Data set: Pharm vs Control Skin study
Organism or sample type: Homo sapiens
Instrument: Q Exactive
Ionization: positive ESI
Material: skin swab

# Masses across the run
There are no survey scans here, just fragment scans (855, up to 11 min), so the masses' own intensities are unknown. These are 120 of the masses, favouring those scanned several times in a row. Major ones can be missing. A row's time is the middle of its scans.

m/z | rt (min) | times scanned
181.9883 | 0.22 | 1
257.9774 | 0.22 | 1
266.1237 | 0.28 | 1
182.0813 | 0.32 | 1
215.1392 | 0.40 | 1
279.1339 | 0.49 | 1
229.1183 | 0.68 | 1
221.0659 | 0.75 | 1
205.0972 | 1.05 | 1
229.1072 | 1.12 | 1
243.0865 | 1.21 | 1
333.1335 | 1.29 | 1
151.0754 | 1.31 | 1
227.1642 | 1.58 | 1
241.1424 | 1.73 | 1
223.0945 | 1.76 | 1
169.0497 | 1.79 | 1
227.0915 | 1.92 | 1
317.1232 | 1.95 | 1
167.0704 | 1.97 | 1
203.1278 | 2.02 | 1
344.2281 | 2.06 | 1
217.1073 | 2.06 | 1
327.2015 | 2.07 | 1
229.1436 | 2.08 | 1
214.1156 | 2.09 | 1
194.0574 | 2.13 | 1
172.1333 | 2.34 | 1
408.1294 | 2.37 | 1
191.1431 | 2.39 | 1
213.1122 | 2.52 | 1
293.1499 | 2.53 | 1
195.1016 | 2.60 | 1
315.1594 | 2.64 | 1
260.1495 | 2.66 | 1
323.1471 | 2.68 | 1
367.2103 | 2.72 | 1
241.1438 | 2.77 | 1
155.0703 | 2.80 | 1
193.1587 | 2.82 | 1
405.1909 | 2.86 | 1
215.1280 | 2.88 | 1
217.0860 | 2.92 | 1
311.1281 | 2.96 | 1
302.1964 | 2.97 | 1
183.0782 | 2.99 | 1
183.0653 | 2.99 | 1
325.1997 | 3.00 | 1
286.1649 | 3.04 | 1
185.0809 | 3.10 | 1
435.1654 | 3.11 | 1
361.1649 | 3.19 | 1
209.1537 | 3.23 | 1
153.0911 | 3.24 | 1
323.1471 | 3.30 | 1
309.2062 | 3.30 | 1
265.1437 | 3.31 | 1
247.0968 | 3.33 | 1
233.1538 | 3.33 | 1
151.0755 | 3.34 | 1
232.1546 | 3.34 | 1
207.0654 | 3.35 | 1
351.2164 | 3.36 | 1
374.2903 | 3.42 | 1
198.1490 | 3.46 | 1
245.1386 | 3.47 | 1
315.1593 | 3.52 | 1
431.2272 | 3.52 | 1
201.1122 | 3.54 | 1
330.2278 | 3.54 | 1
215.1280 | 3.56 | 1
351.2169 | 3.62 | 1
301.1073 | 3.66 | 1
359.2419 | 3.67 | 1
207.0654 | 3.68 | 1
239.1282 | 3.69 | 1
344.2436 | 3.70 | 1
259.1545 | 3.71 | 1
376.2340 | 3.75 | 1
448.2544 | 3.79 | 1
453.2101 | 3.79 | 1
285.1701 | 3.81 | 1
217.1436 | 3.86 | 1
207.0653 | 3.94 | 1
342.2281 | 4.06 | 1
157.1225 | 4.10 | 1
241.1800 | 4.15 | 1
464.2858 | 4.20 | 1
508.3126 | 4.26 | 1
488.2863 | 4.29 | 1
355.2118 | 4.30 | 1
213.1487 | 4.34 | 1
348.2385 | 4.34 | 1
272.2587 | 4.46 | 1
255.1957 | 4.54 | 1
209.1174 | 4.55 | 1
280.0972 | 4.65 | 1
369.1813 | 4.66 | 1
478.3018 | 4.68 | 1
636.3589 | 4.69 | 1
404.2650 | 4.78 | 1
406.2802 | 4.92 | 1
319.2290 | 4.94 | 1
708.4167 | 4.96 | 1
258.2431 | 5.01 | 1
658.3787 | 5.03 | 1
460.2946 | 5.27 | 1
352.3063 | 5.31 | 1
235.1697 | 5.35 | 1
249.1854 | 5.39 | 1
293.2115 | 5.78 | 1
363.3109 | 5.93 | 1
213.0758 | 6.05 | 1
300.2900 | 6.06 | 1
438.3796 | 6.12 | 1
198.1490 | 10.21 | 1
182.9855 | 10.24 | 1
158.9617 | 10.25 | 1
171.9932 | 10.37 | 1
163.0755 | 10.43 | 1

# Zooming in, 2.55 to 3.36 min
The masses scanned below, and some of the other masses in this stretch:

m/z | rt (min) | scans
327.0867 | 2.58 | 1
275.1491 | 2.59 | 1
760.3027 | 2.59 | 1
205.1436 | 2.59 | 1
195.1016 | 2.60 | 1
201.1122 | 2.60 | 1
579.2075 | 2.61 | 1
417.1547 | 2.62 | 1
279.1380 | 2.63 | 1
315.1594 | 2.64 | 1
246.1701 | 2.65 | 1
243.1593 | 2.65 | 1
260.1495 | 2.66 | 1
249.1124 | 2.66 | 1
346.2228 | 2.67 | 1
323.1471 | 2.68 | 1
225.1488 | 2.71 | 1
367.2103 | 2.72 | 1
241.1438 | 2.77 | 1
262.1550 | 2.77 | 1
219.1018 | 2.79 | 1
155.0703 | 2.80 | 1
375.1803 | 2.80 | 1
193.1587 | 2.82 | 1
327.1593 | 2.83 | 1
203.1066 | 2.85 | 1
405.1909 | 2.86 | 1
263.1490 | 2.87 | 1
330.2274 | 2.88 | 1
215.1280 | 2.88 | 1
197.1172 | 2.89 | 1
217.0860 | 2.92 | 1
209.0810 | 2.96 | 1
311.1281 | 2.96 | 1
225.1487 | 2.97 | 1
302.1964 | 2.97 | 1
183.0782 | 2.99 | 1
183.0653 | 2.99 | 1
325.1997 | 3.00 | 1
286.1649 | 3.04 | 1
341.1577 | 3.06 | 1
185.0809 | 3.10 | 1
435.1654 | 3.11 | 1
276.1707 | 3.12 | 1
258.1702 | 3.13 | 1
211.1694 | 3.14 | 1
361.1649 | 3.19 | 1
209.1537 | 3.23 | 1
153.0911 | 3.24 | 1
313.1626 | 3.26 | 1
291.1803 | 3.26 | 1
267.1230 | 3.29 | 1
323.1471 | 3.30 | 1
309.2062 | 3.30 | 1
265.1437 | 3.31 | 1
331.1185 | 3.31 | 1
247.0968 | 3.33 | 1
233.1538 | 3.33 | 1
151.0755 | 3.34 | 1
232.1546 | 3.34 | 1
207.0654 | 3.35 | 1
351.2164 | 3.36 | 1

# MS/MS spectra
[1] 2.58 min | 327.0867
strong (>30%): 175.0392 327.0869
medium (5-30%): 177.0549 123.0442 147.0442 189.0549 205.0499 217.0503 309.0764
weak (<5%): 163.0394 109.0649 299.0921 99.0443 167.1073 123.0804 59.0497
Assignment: Composition C18H15O6+; not identified further. Class: Flavonoids.
Fragment ions: 123.0442 = C7H7O2+ | 147.0442 = C9H7O2+ | 175.0392 = C10H7O3+ | 177.0549 = C10H9O3+ | 189.0549 = C11H9O3+ | 205.0499 = C11H9O4+ | 217.0503 = C12H9O4+ | 309.0764 = C18H13O5+ (H2O lost) | 327.0869 = C18H15O6+ (precursor)

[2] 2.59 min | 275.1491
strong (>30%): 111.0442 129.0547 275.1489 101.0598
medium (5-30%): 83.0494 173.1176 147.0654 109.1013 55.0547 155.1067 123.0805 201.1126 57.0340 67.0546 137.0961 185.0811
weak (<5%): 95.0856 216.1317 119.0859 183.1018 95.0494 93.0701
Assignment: Best ion formula, uncertain: C13H23O6+.
Fragment ions: 55.0547 = C4H7+ | 57.0340 = C3H5O+ | 67.0546 = C5H7+ | 83.0494 = C5H7O+ | 95.0856 = C7H11+ | 101.0598 = C5H9O2+ | 109.1013 = C8H13+ | 111.0442 = C6H7O2+ | 119.0859 = C9H11+ | 129.0547 = C6H9O3+ | 137.0961 = C9H13O+ | 147.0654 = C6H11O4+ | 155.1067 = C9H15O2+ | 173.1176 = C9H17O3+ | 183.1018 = C10H15O3+ (C3H8O3 lost) | 185.0811 = C9H13O4+ (C4H10O2 lost) | 201.1126 = C10H17O4+ (C3H6O2 lost) | 275.1489 = C13H23O6+ (precursor)

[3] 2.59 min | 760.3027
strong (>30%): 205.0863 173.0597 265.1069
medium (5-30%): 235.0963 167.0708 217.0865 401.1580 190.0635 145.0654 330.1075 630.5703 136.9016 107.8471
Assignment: [M+NH4]+, C34H46O18, COc1cc(C2OCC3C(c4cc(OC)c(OC5OC(CO)C(O)C(O)C5O)c(OC)c4)OCC23)cc(OC)c1OC1OC(CO)C(O)C(O)C1O, Eleutheroside E [level 2] Stereochemistry is not determined. Class: Lignans, neolignans and related compounds / Lignan glycosides.
Fragment ions: 167.0708 = C9H11O3+ | 173.0597 = C11H9O2+ | 205.0863 = C12H13O3+ | 217.0865 = C13H13O3+ | 235.0963 = C13H15O4+ | 265.1069 = C14H17O5+

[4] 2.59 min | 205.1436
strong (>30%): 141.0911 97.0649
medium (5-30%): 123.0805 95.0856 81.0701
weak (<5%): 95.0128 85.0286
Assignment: Ion C10H21O4+, likely [M+H]+ of C10H20O4; structure open.
Fragment ions: 81.0701 = C6H9+ | 95.0856 = C7H11+ | 97.0649 = C6H9O+ | 141.0911 = C8H13O2+

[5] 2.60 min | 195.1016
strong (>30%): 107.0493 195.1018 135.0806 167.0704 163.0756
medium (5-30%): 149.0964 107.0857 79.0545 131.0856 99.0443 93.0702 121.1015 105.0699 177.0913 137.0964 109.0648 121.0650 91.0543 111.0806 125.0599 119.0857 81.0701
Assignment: Composition C11H15O3+; not identified further.
Fragment ions: 79.0545 = C6H7+ | 81.0701 = C6H9+ | 91.0543 = C7H7+ | 93.0702 = C7H9+ | 99.0443 = C5H7O2+ (C6H8O lost) | 105.0699 = C8H9+ (C3H6O3 lost) | 107.0493 = C7H7O+ (C4H8O2 lost) | 107.0857 = C8H11+ (C3H4O3 lost) | 109.0648 = C7H9O+ (C4H6O2 lost) | 111.0806 = C7H11O+ (C4H4O2 lost) | 119.0857 = C9H11+ (C2H4O3 lost) | 121.0650 = C8H9O+ (C3H6O2 lost) | 121.1015 = C9H13+ (C2H2O3 lost) | 125.0599 = C7H9O2+ (C4H6O lost) | 131.0856 = C10H11+ (CH2O2 + H2O lost) | 135.0806 = C9H11O+ (C2H4O2 lost) | 137.0964 = C9H13O+ (C2H2O2 lost) | 149.0964 = C10H13O+ (CH2O2 lost) | 163.0756 = C10H11O2+ (CH4O lost) | 167.0704 = C9H11O3+ (C2H4 lost) | 177.0913 = C11H13O2+ (H2O lost) | 195.1018 = C11H15O3+ (precursor)

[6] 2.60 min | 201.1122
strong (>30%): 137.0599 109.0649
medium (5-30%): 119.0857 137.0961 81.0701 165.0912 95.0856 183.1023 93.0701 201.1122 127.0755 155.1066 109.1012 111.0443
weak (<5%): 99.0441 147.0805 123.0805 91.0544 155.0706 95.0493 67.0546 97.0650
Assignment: Composition C10H17O4+; not identified further.
Fragment ions: 81.0701 = C6H9+ | 93.0701 = C7H9+ | 95.0856 = C7H11+ | 99.0441 = C5H7O2+ | 109.0649 = C7H9O+ (C3H8O3 lost) | 109.1012 = C8H13+ (C2H4O4 lost) | 111.0443 = C6H7O2+ (C4H10O2 lost) | 119.0857 = C9H11+ | 127.0755 = C7H11O2+ (C3H6O2 lost) | 137.0599 = C8H9O2+ | 137.0961 = C9H13O+ (CH2O2 + H2O lost) | 147.0805 = C10H11O+ (3 H2O lost) | 155.1066 = C9H15O2+ (CH2O2 lost) | 165.0912 = C10H13O2+ (2 H2O lost) | 183.1023 = C10H15O3+ (H2O lost) | 201.1122 = C10H17O4+ (precursor)

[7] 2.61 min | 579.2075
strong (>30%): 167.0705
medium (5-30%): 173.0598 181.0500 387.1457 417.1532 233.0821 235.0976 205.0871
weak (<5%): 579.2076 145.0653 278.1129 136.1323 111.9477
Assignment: Composition C28H35O13+; not identified further. Class: Lignan glycosides.
Structure candidates for C28H36O14 [M+H-H2O]+, most likely first: COc1cc(C2OCC3(OC4OC(CO)C(O)C(O)C4O)C(c4cc(OC)c(O)c(OC)c4)OCC23)cc(OC)c1O, p=15% | other, p=85%
Fragment ions: 167.0705 = C9H11O3+ | 173.0598 = C11H9O2+ | 181.0500 = C9H9O4+ | 205.0871 = C12H13O3+ | 235.0976 = C13H15O4+ | 579.2076 = C28H35O13+ (precursor)

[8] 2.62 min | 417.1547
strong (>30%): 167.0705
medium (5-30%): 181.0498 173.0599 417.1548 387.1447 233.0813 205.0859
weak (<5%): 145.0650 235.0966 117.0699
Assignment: Composition C22H25O8+; not identified further. Class: Furanoid lignans.
Fragment ions: 145.0650 = C10H9O+ | 167.0705 = C9H11O3+ | 173.0599 = C11H9O2+ | 181.0498 = C9H9O4+ | 205.0859 = C12H13O3+ | 233.0813 = C13H13O4+ | 387.1447 = C21H23O7+ (CH2O lost) | 417.1548 = C22H25O8+ (precursor)

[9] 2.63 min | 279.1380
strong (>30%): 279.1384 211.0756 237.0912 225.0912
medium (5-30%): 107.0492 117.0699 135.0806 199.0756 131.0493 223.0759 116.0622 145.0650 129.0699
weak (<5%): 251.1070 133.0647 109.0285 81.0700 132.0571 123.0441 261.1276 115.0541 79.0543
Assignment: Composition C19H19O2+; not identified further.
Fragment ions: 79.0543 = C6H7+ | 81.0700 = C6H9+ | 107.0492 = C7H7O+ | 109.0285 = C6H5O2+ | 115.0541 = C9H7+ | 117.0699 = C9H9+ | 123.0441 = C7H7O2+ | 129.0699 = C10H9+ | 131.0493 = C9H7O+ | 133.0647 = C9H9O+ | 135.0806 = C9H11O+ | 145.0650 = C10H9O+ | 199.0756 = C13H11O2+ (C6H8 lost) | 211.0756 = C14H11O2+ (C5H8 lost) | 223.0759 = C15H11O2+ (C4H8 lost) | 225.0912 = C15H13O2+ (C4H6 lost) | 237.0912 = C16H13O2+ (C3H6 lost) | 251.1070 = C17H15O2+ (C2H4 lost) | 261.1276 = C19H17O+ (H2O lost) | 279.1384 = C19H19O2+ (precursor)

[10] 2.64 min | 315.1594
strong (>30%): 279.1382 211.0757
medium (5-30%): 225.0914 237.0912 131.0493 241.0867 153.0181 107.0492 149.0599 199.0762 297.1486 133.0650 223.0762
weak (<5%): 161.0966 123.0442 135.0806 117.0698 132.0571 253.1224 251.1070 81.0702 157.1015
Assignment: Composition C19H23O4+; not identified further.
Fragment ions: 107.0492 = C7H7O+ | 131.0493 = C9H7O+ | 133.0650 = C9H9O+ | 149.0599 = C9H9O2+ | 153.0181 = C7H5O4+ | 199.0762 = C13H11O2+ | 211.0757 = C14H11O2+ | 225.0914 = C15H13O2+ (C4H10O2 lost) | 237.0912 = C16H13O2+ | 241.0867 = C15H13O3+ (C4H10O lost) | 279.1382 = C19H19O2+ (2 H2O lost) | 297.1486 = C19H21O3+ (H2O lost)

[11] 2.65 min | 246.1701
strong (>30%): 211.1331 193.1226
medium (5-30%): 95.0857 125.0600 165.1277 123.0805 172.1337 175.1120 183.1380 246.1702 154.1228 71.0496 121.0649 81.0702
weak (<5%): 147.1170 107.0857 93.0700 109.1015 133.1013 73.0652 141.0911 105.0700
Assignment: Composition C12H24NO4+; not identified further.
Fragment ions: 71.0496 = C4H7O+ | 81.0702 = C6H9+ | 95.0857 = C7H11+ | 121.0649 = C8H9O+ | 125.0600 = C7H9O2+ | 154.1228 = C9H16NO+ (C3H8O3 lost) | 165.1277 = C11H17O+ | 172.1337 = C9H18NO2+ (C3H6O2 lost) | 175.1120 = C12H15O+ | 183.1380 = C11H19O2+ (CH5NO2 lost) | 193.1226 = C12H17O2+ (2 H2O + NH3 lost) | 211.1331 = C12H19O3+ (H2O + NH3 lost) | 246.1702 = C12H24NO4+ (precursor)

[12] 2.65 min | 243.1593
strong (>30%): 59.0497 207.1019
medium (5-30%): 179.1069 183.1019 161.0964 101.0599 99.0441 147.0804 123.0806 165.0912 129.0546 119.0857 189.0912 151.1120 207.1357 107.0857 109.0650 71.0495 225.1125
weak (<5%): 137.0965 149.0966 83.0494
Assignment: Composition C13H23O4+; not identified further.
Fragment ions: 59.0497 = C3H7O+ | 71.0495 = C4H7O+ | 83.0494 = C5H7O+ | 99.0441 = C5H7O2+ | 101.0599 = C5H9O2+ | 107.0857 = C8H11+ | 109.0650 = C7H9O+ | 119.0857 = C9H11+ | 129.0546 = C6H9O3+ | 137.0965 = C9H13O+ | 147.0804 = C10H11O+ | 149.0966 = C10H13O+ | 151.1120 = C10H15O+ (C3H8O3 lost) | 161.0964 = C11H13O+ | 165.0912 = C10H13O2+ | 179.1069 = C11H15O2+ | 183.1019 = C10H15O3+ (C3H8O lost)

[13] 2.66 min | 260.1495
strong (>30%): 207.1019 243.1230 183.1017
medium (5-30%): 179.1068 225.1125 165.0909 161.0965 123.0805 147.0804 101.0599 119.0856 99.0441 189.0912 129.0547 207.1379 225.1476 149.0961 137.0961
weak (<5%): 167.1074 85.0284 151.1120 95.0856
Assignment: Composition C12H22NO5+; not identified further.
Fragment ions: 99.0441 = C5H7O2+ | 101.0599 = C5H9O2+ | 119.0856 = C9H11+ | 129.0547 = C6H9O3+ | 137.0961 = C9H13O+ | 147.0804 = C10H11O+ | 149.0961 = C10H13O+ | 161.0965 = C11H13O+ | 165.0909 = C10H13O2+ | 167.1074 = C10H15O2+ (C2H7NO3 lost) | 179.1068 = C11H15O2+ | 183.1017 = C10H15O3+ (C2H7NO2 lost) | 189.0912 = C12H13O2+ | 207.1019 = C12H15O3+ (2 H2O + NH3 lost) | 225.1125 = C12H17O4+ (H2O + NH3 lost) | 243.1230 = C12H19O5+ (NH3 lost)

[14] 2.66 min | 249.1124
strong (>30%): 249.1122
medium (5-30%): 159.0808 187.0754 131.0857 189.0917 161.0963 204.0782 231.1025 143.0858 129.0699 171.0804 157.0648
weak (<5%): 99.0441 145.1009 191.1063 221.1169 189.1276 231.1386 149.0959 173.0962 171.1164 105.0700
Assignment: Composition C14H17O4+; not identified further.
Fragment ions: 99.0441 = C5H7O2+ | 105.0700 = C8H9+ | 129.0699 = C10H9+ | 131.0857 = C10H11+ | 143.0858 = C11H11+ | 145.1009 = C11H13+ | 149.0959 = C10H13O+ | 157.0648 = C11H9O+ (C3H8O3 lost) | 159.0808 = C11H11O+ (C3H6O3 lost) | 161.0963 = C11H13O+ (C3H4O3 lost) | 171.0804 = C12H11O+ (C2H6O3 lost) | 171.1164 = C13H15+ (CH2O4 lost) | 173.0962 = C12H13O+ (C2H4O3 lost) | 187.0754 = C12H11O2+ (C2H6O2 lost) | 189.0917 = C12H13O2+ (C2H4O2 lost) | 191.1063 = C12H15O2+ (C2H2O2 lost) | 204.0782 = C12H12O3+• | 221.1169 = C13H17O3+ (CO lost) | 231.1025 = C14H15O3+ (H2O lost) | 249.1122 = C14H17O4+ (precursor)

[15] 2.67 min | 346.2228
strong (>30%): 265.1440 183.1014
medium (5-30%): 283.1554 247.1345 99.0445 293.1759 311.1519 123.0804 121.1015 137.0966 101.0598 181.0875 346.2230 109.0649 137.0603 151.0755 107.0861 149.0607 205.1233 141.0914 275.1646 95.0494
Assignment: Ion C17H32NO6+, likely [M+NH4]+ of C17H28O6; structure open.
Fragment ions: 95.0494 = C6H7O+ | 99.0445 = C5H7O2+ | 101.0598 = C5H9O2+ | 107.0861 = C8H11+ | 109.0649 = C7H9O+ | 121.1015 = C9H13+ | 137.0603 = C8H9O2+ | 137.0966 = C9H13O+ | 141.0914 = C8H13O2+ | 149.0607 = C9H9O2+ | 151.0755 = C9H11O2+ | 183.1014 = C10H15O3+ | 265.1440 = C15H21O4+ | 275.1646 = C17H23O3+ | 293.1759 = C17H25O4+ (2 H2O + NH3 lost) | 346.2230 = C17H32NO6+ (precursor)

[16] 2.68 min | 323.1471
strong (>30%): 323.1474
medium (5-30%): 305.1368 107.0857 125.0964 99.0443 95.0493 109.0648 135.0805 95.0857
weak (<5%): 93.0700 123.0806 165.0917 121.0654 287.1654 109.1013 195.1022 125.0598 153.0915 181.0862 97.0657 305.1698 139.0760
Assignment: Ion C15H24NaO6+, likely [M+Na]+ of C15H24O6; structure open.
Fragment ions: 93.0700 = C7H9+ | 95.0493 = C6H7O+ | 95.0857 = C7H11+ | 97.0657 = C6H9O+ | 99.0443 = C5H7O2+ | 107.0857 = C8H11+ | 109.0648 = C7H9O+ | 109.1013 = C8H13+ | 121.0654 = C8H9O+ | 125.0598 = C7H9O2+ | 125.0964 = C8H13O+ | 135.0805 = C9H11O+ | 139.0760 = C8H11O2+ | 153.0915 = C9H13O2+ | 165.0917 = C10H13O2+ | 181.0862 = C10H13O3+ | 195.1022 = C11H15O3+ | 305.1368 = C15H22NaO5+ (H2O lost) | 323.1474 = C15H24NaO6+ (precursor)

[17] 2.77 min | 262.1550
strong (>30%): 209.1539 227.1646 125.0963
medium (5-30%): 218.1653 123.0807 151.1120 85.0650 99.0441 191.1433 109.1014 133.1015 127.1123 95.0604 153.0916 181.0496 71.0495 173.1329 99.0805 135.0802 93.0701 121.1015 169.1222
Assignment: Best ion formula, uncertain: C14H20N3O2+.
Fragment ions: 71.0495 = C4H7O+ | 85.0650 = C5H9O+ | 93.0701 = C7H9+ | 95.0604 = C5H7N2+ | 99.0441 = C5H7O2+ | 99.0805 = C6H11O+ | 109.1014 = C8H13+ | 121.1015 = C9H13+ | 125.0963 = C8H13O+ | 127.1123 = C8H15O+ | 133.1015 = C10H13+ | 135.0802 = C9H11O+ | 151.1120 = C10H15O+ | 153.0916 = C9H13O2+ | 169.1222 = C10H17O2+ (C4H3N3 lost) | 173.1329 = C13H17+ (CH3N3O2 lost) | 191.1433 = C13H19O+ (CHN3O lost) | 218.1653 = C13H20N3+ (CO2 lost)

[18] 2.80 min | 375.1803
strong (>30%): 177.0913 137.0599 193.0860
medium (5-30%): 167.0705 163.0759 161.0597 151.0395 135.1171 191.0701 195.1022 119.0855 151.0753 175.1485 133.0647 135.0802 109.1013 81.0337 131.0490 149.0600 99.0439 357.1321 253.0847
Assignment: Composition C21H27O6+; not identified further.
Fragment ions: 81.0337 = C5H5O+ | 99.0439 = C5H7O2+ | 109.1013 = C8H13+ | 119.0855 = C9H11+ | 131.0490 = C9H7O+ | 133.0647 = C9H9O+ | 135.0802 = C9H11O+ | 135.1171 = C10H15+ | 137.0599 = C8H9O2+ | 149.0600 = C9H9O2+ | 151.0395 = C8H7O3+ | 151.0753 = C9H11O2+ | 161.0597 = C10H9O2+ | 163.0759 = C10H11O2+ | 167.0705 = C9H11O3+ | 175.1485 = C13H19+ | 177.0913 = C11H13O2+ | 191.0701 = C11H11O3+ | 193.0860 = C11H13O3+ | 195.1022 = C11H15O3+

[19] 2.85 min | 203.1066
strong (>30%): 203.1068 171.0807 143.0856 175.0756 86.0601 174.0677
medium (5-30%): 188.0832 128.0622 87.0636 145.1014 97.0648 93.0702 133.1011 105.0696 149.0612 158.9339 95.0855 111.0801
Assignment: Composition C13H15O2+; not identified further.
Fragment ions: 93.0702 = C7H9+ | 95.0855 = C7H11+ | 97.0648 = C6H9O+ | 105.0696 = C8H9+ (C5H6O2 lost) | 111.0801 = C7H11O+ (C6H4O lost) | 128.0622 = C10H8+• | 133.1011 = C10H13+ (C3H2O2 lost) | 143.0856 = C11H11+ (C2H4O2 lost) | 145.1014 = C11H13+ (C2H2O2 lost) | 171.0807 = C12H11O+ (CH4O lost) | 174.0677 = C11H10O2+• | 175.0756 = C11H11O2+ (C2H4 lost) | 188.0832 = C12H12O2+• | 203.1068 = C13H15O2+ (precursor)

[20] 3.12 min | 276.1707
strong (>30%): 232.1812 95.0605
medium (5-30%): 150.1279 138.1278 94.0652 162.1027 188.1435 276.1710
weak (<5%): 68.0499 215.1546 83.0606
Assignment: Composition C15H22N3O2+; not identified further.
Structure candidates for C15H21N3O2 [M+H]+, most likely first: CCCCCc1cccn1C(Cc1cnc[nH]1)C(=O)O (in silico), p=12% | other, p=88%
Fragment ions: 94.0652 = C6H8N+ | 95.0605 = C5H7N2+ | 138.1278 = C9H16N+ | 150.1279 = C10H16N+ | 162.1027 = C9H12N3+ | 188.1435 = C13H18N+ (C2H4N2O2 lost) | 232.1812 = C14H22N3+ (CO2 lost) | 276.1710 = C15H22N3O2+ (precursor)

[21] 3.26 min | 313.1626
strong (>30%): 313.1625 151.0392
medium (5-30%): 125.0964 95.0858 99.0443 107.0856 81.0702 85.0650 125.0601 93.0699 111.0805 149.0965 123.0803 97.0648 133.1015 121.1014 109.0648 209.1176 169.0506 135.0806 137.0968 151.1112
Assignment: Candidate ion formulas, none certain: C14H26NaO6+ 0.12. Small ions: 149.0965 C10H13O+, 135.0806 C9H11O+, 133.1015 C10H13+, 125.0964 C8H13O+, 121.1014 C9H13+, 111.0805 C7H11O+, 109.0648 C7H9O+, 107.0856 C8H11+, 99.0443 C5H7O2+, 97.0648 C6H9O+, 95.0858 C7H11+, 93.0699 C7H9+, 85.0650 C5H9O+, 81.0702 C6H9+.

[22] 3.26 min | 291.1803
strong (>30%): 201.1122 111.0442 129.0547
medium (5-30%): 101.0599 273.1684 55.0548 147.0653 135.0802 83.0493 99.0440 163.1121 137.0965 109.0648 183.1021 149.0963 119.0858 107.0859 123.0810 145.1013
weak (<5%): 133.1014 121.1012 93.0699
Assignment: Ion C14H27O6+, likely [M+H]+ of C14H26O6; structure open. Class: Fatty Acyls.
Structure candidates for C14H26O6 [M+H]+, most likely first: AA-BD2 linear, O=C(CCCCC(=O)OCCCCO)OCCCCO, p=11% | bis(3-hydroxybutyl) hexanedioate, CC(O)CCOC(=O)CCCCC(=O)OCCC(C)O, p=6% | bis(3-hydroxy-2-methylpropyl) hexanedioate, CC(CO)COC(=O)CCCCC(=O)OCC(C)CO, p=3% | other, p=80%
Fragment ions: 55.0548 = C4H7+ | 83.0493 = C5H7O+ | 93.0699 = C7H9+ | 99.0440 = C5H7O2+ | 101.0599 = C5H9O2+ | 107.0859 = C8H11+ | 109.0648 = C7H9O+ | 111.0442 = C6H7O2+ | 119.0858 = C9H11+ | 121.1012 = C9H13+ | 129.0547 = C6H9O3+ | 133.1014 = C10H13+ | 135.0802 = C9H11O+ | 137.0965 = C9H13O+ | 145.1013 = C11H13+ | 147.0653 = C6H11O4+ | 149.0963 = C10H13O+ | 163.1121 = C11H15O+ | 201.1122 = C10H17O4+ (C4H10O2 lost)

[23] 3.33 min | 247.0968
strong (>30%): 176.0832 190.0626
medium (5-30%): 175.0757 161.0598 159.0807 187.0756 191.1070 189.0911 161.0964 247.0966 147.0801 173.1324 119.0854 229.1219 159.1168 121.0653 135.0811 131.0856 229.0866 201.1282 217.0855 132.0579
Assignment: Composition C14H15O4+; not identified further.
Fragment ions: 119.0854 = C9H11+ | 121.0653 = C8H9O+ | 131.0856 = C10H11+ | 135.0811 = C9H11O+ | 147.0801 = C10H11O+ | 159.0807 = C11H11O+ (C3H4O3 lost) | 159.1168 = C12H15+ (C2O4 lost) | 161.0598 = C10H9O2+ (C4H6O2 lost) | 161.0964 = C11H13O+ (C3H2O3 lost) | 175.0757 = C11H11O2+ (C3H4O2 lost) | 176.0832 = C11H12O2+• | 187.0756 = C12H11O2+ (C2H4O2 lost) | 189.0911 = C12H13O2+ (C2H2O2 lost) | 190.0626 = C11H10O3+• | 191.1070 = C12H15O2+ (C2O2 lost) | 217.0855 = C13H13O3+ (CH2O lost) | 229.0866 = C14H13O3+ (H2O lost) | 247.0966 = C14H15O4+ (precursor)

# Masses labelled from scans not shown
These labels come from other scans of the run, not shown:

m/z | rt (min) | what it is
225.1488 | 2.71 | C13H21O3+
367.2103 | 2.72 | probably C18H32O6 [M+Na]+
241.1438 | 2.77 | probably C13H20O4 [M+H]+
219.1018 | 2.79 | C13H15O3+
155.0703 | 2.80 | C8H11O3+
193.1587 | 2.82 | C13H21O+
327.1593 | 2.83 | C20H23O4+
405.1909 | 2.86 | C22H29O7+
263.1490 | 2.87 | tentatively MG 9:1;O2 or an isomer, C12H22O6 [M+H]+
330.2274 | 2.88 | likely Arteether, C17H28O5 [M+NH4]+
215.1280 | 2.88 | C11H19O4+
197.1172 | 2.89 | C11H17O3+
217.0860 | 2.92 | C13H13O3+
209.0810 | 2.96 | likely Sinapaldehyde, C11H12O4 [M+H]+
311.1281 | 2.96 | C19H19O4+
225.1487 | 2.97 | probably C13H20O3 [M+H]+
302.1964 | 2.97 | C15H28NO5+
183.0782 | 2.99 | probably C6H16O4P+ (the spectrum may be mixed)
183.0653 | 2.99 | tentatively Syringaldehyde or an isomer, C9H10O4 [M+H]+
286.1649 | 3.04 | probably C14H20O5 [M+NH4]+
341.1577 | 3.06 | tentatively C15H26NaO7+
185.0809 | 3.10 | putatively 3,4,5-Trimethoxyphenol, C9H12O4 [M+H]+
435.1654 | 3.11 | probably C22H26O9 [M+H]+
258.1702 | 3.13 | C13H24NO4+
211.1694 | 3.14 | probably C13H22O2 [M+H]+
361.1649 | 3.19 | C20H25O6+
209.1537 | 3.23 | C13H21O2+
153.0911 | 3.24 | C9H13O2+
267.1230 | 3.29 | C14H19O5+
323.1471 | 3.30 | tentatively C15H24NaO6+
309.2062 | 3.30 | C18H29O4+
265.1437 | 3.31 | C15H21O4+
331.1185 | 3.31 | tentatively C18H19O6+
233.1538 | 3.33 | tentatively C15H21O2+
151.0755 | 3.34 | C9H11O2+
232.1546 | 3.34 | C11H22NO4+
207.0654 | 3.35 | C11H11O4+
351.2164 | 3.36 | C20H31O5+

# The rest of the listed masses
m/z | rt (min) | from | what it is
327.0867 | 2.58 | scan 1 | C18H15O6+
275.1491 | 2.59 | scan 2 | tentatively C13H23O6+
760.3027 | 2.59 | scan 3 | putatively Eleutheroside E or an isomer, C34H46O18 [M+NH4]+
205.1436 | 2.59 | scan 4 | probably C10H20O4 [M+H]+
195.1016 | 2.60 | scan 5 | C11H15O3+
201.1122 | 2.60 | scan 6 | C10H17O4+
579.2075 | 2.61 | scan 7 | C28H35O13+
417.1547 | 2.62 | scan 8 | C22H25O8+
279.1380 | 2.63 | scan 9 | C19H19O2+
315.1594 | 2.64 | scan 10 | C19H23O4+
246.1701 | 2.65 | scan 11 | C12H24NO4+
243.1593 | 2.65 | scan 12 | C13H23O4+
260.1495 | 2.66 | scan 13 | C12H22NO5+
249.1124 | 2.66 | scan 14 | C14H17O4+
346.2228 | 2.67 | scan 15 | probably C17H28O6 [M+NH4]+
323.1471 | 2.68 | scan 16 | probably C15H24O6 [M+Na]+
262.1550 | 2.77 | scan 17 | tentatively C14H20N3O2+
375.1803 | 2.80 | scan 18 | C21H27O6+
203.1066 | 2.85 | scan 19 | C13H15O2+
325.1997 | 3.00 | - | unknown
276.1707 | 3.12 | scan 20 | C15H22N3O2+
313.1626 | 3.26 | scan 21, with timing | probably [M+Na]+ of the molecule that gives 291.1803 (C14H26O6)
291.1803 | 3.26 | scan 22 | probably C14H26O6 [M+H]+
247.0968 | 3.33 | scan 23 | C14H15O4+

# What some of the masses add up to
- At 3.26 min, 2 masses probably come from one molecule, C14H26O6: 291.1803 [M+H]+ and 313.1626 [M+Na]+.